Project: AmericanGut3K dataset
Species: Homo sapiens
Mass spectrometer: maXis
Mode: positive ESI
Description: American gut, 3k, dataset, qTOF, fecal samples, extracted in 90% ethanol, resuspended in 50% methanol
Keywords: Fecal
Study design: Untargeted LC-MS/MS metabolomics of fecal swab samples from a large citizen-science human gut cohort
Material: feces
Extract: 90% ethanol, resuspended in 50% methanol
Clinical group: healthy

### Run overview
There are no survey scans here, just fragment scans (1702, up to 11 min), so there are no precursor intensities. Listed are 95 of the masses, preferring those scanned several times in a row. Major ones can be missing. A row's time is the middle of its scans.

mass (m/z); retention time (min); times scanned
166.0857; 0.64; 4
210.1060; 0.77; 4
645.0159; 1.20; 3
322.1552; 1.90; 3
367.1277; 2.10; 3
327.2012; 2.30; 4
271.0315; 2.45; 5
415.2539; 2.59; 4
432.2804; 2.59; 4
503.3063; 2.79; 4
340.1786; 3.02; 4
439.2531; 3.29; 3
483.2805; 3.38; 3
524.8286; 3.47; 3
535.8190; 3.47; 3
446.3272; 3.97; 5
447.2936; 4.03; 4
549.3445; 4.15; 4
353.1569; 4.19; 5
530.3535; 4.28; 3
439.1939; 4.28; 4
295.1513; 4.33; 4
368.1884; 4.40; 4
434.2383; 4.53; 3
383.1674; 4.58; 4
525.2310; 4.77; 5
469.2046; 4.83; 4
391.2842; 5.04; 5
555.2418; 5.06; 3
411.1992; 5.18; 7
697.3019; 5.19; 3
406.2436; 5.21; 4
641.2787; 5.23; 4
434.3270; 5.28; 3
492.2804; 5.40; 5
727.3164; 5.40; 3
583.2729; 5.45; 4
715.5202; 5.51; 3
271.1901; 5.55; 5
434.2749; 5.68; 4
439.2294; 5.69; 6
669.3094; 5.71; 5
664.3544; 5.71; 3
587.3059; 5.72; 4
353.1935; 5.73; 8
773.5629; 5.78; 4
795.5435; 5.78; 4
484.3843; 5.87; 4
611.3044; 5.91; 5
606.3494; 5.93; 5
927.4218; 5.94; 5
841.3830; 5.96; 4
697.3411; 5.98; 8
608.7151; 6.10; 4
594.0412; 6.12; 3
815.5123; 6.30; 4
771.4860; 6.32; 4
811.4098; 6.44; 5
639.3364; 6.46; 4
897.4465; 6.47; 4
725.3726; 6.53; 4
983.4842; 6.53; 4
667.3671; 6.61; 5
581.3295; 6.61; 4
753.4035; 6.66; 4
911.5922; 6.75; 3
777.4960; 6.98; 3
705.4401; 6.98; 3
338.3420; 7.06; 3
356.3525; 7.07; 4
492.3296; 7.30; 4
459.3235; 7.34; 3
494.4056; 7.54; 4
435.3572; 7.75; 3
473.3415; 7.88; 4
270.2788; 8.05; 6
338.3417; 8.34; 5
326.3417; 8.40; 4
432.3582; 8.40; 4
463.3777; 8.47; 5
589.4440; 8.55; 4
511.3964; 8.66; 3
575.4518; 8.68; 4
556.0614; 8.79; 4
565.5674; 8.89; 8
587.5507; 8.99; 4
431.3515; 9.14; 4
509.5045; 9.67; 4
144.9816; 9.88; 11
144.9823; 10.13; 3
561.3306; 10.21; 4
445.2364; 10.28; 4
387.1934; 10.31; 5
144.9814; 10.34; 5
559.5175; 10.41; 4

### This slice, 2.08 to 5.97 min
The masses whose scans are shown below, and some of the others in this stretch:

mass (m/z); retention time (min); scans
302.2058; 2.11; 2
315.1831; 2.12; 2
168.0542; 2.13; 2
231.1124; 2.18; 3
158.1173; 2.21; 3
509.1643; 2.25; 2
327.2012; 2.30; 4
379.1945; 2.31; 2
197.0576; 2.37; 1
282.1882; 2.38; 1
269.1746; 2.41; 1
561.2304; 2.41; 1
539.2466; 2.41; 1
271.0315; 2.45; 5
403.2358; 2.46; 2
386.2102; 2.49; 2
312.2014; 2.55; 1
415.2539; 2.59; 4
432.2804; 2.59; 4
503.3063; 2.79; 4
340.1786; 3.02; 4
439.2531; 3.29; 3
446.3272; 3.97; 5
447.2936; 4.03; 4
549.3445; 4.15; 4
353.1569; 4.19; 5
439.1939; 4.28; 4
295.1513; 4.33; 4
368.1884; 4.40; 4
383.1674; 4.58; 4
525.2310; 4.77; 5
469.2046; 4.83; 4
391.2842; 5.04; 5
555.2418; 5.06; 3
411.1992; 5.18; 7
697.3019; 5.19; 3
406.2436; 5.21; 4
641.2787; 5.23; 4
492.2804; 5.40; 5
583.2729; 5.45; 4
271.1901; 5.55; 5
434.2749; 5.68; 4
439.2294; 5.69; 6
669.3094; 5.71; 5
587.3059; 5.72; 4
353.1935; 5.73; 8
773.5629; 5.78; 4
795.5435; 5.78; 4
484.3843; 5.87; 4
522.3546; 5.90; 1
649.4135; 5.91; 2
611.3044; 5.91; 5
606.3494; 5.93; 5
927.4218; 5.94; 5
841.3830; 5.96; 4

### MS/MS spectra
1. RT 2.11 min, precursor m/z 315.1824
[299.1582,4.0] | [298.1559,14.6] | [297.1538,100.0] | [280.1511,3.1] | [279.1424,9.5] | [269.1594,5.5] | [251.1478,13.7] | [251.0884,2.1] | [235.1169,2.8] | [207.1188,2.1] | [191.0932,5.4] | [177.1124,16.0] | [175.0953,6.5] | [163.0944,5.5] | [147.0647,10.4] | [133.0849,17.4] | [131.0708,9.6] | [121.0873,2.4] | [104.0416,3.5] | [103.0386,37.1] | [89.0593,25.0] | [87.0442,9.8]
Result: Probably not a sample metabolite as such: magnesium adduct ion, MgC15H31O3S+.

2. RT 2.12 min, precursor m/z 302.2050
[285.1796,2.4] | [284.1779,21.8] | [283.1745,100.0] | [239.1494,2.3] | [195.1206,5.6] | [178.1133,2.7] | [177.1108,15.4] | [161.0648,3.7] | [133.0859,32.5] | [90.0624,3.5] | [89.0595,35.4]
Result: Probably not a sample metabolite as such: magnesium adduct ion, MgC16H31O2Na+.

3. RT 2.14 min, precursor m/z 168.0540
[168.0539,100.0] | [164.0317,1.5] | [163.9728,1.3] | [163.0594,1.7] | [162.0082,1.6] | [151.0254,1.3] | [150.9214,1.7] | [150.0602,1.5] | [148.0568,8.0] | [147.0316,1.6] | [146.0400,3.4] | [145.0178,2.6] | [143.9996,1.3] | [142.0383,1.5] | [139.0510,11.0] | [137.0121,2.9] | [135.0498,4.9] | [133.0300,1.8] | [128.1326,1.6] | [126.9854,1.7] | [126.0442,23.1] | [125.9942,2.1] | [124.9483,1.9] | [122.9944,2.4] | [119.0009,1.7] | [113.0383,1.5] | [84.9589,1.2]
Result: Neutral losses: CH5N to 137.0121, C2H2O to 126.0442. Low-mass fragments fit 113.0383 C9H5+.

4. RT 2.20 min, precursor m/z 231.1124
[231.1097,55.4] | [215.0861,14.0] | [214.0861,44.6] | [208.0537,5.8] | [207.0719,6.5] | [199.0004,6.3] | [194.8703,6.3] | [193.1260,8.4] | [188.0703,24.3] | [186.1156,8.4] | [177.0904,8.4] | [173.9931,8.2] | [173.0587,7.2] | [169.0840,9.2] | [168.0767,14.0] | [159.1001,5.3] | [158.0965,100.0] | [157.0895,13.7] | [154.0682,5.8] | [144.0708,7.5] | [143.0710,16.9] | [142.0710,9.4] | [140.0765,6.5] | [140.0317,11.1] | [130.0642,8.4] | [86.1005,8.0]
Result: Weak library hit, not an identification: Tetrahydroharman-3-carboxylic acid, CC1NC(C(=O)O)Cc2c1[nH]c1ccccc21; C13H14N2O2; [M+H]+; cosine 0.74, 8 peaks. Formula candidates: C13H15N2O2+, score 0.98. The first would be C13H14N2O2 as [M+H]+. Under C13H15N2O2+: fragments: 214.0861 C13H12NO2+, 188.0703 C11H10NO2+, 177.0904 C11H13O2+, 173.0587 C11H9O2+, 158.0965 C11H12N+, 130.0642 C9H8N+. Neutral losses: NH3 to 214.0861.

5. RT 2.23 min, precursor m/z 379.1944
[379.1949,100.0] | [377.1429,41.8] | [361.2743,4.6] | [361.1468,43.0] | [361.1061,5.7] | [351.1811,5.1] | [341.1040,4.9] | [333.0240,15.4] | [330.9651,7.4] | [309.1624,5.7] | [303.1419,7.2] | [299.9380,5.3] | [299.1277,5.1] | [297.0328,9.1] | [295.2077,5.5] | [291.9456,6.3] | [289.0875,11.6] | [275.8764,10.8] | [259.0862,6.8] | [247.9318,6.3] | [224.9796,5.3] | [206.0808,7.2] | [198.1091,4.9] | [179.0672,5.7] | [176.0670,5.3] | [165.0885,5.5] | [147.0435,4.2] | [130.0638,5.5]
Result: Tentative composition C16H28N4NaO5+. Another ion of the same compound would help confirm this. Some main peaks are unassigned, so the spectrum may be mixed.

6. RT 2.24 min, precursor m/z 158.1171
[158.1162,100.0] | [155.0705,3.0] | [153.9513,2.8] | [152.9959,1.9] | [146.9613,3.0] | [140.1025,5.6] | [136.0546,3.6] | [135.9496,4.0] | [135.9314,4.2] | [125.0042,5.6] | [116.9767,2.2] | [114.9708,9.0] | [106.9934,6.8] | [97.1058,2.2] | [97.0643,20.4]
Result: Tentative composition C8H16NO2+.

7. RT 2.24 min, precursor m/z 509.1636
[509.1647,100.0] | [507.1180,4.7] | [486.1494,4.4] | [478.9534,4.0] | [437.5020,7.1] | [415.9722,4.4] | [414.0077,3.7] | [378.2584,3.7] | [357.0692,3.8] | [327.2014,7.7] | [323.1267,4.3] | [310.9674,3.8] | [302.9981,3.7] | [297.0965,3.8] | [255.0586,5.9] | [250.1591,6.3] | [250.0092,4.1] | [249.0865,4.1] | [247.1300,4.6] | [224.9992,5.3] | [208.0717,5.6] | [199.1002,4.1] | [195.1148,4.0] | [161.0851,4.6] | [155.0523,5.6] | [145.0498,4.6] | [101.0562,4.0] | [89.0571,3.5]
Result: Tentative composition C22H30NaO12+. A better scan would help confirm this.

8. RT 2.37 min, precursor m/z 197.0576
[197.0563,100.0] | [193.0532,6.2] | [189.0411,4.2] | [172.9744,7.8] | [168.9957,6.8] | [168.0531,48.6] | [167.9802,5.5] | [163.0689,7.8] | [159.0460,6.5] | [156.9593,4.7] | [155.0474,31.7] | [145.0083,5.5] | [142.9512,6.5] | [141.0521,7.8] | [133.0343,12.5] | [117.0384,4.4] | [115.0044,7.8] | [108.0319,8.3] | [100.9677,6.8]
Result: Tentative composition C11H10NaO2+. Another ion of the same compound would help confirm this.

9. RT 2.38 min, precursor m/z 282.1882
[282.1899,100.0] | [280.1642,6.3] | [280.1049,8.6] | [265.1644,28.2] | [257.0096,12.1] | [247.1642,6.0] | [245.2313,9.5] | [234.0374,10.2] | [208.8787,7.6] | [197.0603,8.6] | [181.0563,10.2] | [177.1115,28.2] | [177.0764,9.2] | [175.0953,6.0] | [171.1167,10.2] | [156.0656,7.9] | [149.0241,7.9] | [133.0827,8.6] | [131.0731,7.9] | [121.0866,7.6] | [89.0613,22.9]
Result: Not annotated.

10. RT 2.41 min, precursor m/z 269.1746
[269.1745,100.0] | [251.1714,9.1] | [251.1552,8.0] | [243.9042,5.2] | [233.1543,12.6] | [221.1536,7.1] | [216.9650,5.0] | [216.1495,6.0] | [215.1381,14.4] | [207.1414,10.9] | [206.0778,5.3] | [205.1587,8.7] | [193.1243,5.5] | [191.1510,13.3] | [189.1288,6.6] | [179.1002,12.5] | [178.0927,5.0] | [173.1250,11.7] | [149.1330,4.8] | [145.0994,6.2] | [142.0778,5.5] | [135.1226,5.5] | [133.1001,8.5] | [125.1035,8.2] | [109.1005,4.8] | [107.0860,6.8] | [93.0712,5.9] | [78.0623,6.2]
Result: Ion C15H25O4+, likely [M+H]+ of C15H24O4; structure open.

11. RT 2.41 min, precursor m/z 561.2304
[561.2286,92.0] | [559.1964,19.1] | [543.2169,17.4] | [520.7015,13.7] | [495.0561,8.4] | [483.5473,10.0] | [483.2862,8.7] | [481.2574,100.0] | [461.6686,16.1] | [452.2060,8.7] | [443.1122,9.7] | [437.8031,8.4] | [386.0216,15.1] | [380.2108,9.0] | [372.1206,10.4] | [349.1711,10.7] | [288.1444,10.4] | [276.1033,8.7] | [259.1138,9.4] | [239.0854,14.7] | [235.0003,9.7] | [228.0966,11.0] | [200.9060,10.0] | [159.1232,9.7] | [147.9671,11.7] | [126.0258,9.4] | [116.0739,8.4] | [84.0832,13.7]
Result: Neutral losses: H2O to 543.2169. Low-mass fragments fit 159.1232 C6H15N4O+.

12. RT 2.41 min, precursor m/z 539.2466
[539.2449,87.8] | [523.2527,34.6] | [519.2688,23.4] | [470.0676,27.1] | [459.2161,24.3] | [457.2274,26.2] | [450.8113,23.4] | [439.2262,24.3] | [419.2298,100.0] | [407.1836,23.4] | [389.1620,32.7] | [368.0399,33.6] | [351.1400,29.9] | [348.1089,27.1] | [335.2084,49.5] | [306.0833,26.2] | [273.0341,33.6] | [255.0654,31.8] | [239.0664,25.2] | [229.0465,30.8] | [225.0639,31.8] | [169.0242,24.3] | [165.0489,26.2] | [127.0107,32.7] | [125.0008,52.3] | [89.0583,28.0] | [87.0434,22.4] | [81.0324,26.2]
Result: Low-mass fragments fit 87.0434 C4H7O2+.

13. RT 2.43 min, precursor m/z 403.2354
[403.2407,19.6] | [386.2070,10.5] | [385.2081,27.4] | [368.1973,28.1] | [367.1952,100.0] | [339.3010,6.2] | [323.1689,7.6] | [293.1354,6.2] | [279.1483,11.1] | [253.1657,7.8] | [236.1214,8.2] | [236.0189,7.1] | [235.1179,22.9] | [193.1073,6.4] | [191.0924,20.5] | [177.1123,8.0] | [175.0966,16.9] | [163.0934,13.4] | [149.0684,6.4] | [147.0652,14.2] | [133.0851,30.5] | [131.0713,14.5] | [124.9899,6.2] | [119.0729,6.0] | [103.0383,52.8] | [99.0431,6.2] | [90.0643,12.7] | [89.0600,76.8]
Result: Reads as metal adduct ion.

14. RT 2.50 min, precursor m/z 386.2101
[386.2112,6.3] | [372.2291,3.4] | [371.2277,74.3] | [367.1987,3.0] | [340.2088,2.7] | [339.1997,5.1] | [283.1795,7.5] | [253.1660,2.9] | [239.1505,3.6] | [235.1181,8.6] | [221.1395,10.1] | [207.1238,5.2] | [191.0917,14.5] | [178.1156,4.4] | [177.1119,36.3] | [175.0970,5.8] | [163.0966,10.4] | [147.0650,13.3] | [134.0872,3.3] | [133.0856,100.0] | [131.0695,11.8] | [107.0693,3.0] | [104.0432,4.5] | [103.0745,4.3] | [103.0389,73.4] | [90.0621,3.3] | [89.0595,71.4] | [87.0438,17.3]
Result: Probably not a sample metabolite as such: magnesium adduct ion, MgC13H34N2O9+.

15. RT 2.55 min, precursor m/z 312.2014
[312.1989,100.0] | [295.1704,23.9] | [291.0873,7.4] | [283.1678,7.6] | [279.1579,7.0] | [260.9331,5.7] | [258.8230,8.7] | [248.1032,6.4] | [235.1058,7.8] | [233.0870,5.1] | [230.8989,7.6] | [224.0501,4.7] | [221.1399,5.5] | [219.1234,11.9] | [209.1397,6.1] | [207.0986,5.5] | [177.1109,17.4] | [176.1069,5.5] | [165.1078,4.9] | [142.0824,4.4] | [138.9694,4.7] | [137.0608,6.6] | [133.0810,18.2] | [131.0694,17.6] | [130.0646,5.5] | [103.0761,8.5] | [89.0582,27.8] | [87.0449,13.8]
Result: Tentative composition C13H30NO7+.

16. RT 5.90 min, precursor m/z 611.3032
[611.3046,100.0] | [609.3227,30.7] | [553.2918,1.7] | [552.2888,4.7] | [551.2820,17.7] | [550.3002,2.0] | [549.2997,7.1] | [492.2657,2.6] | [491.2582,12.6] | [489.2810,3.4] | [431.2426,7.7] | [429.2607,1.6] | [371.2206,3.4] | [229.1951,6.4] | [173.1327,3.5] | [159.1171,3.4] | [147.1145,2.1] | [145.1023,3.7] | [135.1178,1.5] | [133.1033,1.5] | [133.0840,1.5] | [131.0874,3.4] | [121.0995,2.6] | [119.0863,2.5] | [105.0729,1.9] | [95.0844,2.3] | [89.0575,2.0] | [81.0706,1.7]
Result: Tentative composition C29H48NaO12+. A better scan would help confirm this.
Annotated peaks:
81.0706: C6H9+
95.0844: C7H11+
119.0863: C9H11+
159.1171: C12H15+
173.1327: C13H17+
229.1951: C17H25+
371.2206: C21H32NaO4+
491.2582: C25H40NaO8+
549.2997: C28H46NaO9+
551.2820: C27H44NaO10+
611.3046: precursor

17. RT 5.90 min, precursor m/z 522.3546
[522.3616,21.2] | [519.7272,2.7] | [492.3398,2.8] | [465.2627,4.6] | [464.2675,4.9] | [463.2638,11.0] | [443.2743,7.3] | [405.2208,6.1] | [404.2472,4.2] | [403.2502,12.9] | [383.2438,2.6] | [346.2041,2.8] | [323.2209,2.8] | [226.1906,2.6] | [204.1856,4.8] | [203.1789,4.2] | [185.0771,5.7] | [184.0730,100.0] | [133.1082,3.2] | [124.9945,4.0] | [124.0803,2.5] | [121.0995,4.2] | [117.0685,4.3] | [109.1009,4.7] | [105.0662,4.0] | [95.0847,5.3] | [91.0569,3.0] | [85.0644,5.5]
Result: Ion formula C26H53NO7P+; adduct and structure open. Likely class: Glycerophospholipids. A better scan would help confirm this.
Annotated peaks:
85.0644: C5H9O+
95.0847: C7H11+
109.1009: C8H13+
184.0730: C5H15NO4P+
203.1789: C15H23+

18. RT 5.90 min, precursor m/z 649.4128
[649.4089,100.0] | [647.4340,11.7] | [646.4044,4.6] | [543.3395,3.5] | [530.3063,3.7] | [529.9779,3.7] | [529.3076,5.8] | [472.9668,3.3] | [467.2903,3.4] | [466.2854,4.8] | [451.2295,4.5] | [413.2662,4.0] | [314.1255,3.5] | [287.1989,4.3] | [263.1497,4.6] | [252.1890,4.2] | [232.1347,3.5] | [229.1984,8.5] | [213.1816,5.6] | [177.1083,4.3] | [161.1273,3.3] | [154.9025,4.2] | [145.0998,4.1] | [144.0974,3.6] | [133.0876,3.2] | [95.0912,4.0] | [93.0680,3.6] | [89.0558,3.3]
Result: Ion formula C31H62NaO12+; adduct and structure open. Another ion of the same compound would help confirm this.

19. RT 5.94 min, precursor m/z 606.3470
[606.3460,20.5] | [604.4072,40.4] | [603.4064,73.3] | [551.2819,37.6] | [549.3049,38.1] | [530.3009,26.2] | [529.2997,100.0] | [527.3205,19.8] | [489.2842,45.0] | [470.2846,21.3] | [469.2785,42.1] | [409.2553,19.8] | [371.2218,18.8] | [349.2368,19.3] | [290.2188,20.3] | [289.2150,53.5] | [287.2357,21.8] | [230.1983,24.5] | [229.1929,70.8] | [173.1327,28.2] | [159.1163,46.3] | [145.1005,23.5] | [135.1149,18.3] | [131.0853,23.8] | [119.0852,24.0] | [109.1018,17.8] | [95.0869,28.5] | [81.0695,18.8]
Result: Tentative composition C29H52NO12+. A better scan would help confirm this.
Annotated peaks:
81.0695: C6H9+
109.1018: C8H13+
119.0852: C9H11+
131.0853: C10H11+
145.1005: C11H13+
159.1163: C12H15+
173.1327: C13H17+
287.2357: C20H31O+
289.2150: C19H29O2+
349.2368: C21H33O4+
409.2553: C23H37O6+
469.2785: C25H41O8+
470.2846: C25H42O8+•
489.2842: C28H41O7+
527.3205: C28H47O9+
529.2997: C27H45O10+
606.3460: precursor

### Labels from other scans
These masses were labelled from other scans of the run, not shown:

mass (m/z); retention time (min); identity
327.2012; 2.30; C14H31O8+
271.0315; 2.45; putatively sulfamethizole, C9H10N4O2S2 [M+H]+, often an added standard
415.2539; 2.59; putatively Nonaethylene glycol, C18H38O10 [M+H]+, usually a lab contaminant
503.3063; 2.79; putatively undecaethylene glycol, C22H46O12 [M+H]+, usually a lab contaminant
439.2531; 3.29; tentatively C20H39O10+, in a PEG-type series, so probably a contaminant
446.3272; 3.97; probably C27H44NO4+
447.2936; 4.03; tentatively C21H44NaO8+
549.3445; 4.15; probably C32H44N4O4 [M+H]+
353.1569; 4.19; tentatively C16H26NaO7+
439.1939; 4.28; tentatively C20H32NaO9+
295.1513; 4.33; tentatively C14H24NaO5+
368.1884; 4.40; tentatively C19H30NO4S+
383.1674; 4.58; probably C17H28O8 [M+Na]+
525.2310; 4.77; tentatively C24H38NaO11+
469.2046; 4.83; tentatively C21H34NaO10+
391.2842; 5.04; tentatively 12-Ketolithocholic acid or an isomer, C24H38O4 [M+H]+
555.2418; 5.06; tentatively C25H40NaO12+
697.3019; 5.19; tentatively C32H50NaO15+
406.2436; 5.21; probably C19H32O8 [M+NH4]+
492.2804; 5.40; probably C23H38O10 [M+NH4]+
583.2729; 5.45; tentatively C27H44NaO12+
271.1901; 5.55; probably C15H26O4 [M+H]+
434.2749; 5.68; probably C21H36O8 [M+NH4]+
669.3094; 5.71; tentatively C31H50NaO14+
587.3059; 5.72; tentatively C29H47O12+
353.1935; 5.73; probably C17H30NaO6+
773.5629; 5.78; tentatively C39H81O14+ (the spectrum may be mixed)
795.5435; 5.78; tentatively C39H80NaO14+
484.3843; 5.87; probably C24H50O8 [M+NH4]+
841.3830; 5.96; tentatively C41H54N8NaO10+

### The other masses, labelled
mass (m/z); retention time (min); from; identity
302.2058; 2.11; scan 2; probably a magnesium adduct ion
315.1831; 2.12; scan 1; probably a magnesium adduct ion
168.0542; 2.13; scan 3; no label
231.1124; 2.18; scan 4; no label
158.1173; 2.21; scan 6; tentatively C8H16NO2+
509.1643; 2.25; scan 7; tentatively C22H30NaO12+
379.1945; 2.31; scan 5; tentatively C16H28N4NaO5+ (the spectrum may be mixed)
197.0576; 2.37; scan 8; tentatively C11H10NaO2+, in a PEG-type series, so probably a contaminant
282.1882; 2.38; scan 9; no label
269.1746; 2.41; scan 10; probably C15H24O4 [M+H]+
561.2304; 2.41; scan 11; no label
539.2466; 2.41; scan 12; no label
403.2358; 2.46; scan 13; probably a metal adduct ion
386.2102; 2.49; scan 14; probably a magnesium adduct ion
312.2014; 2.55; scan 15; tentatively C13H30NO7+
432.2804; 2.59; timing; probably [M+NH4]+ of the molecule that gives 415.2539 (putatively Nonaethylene glycol), usually a lab contaminant
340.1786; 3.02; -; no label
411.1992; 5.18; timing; probably [M+Na]+ of the molecule that gives 406.2436 (C19H32O8)
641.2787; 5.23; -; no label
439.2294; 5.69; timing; probably [M+Na]+ of the molecule that gives 434.2749 (C21H36O8)
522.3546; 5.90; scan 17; probably C26H53NO7P+
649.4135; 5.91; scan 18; probably C31H62NaO12+
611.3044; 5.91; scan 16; tentatively C29H48NaO12+
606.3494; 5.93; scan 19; tentatively C29H52NO12+
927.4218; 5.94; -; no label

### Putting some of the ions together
- At 2.59 min, 2 masses probably come from one molecule, putatively Nonaethylene glycol (C18H38O10), usually a lab contaminant: 415.2539 [M+H]+ and 432.2804 [M+NH4]+.
- At 5.21 min, 2 masses probably come from one molecule, C19H32O8: 406.2436 [M+NH4]+ and 411.1992 [M+Na]+.
- At 5.68 min, 2 masses probably come from one molecule, C21H36O8: 434.2749 [M+NH4]+ and 439.2294 [M+Na]+.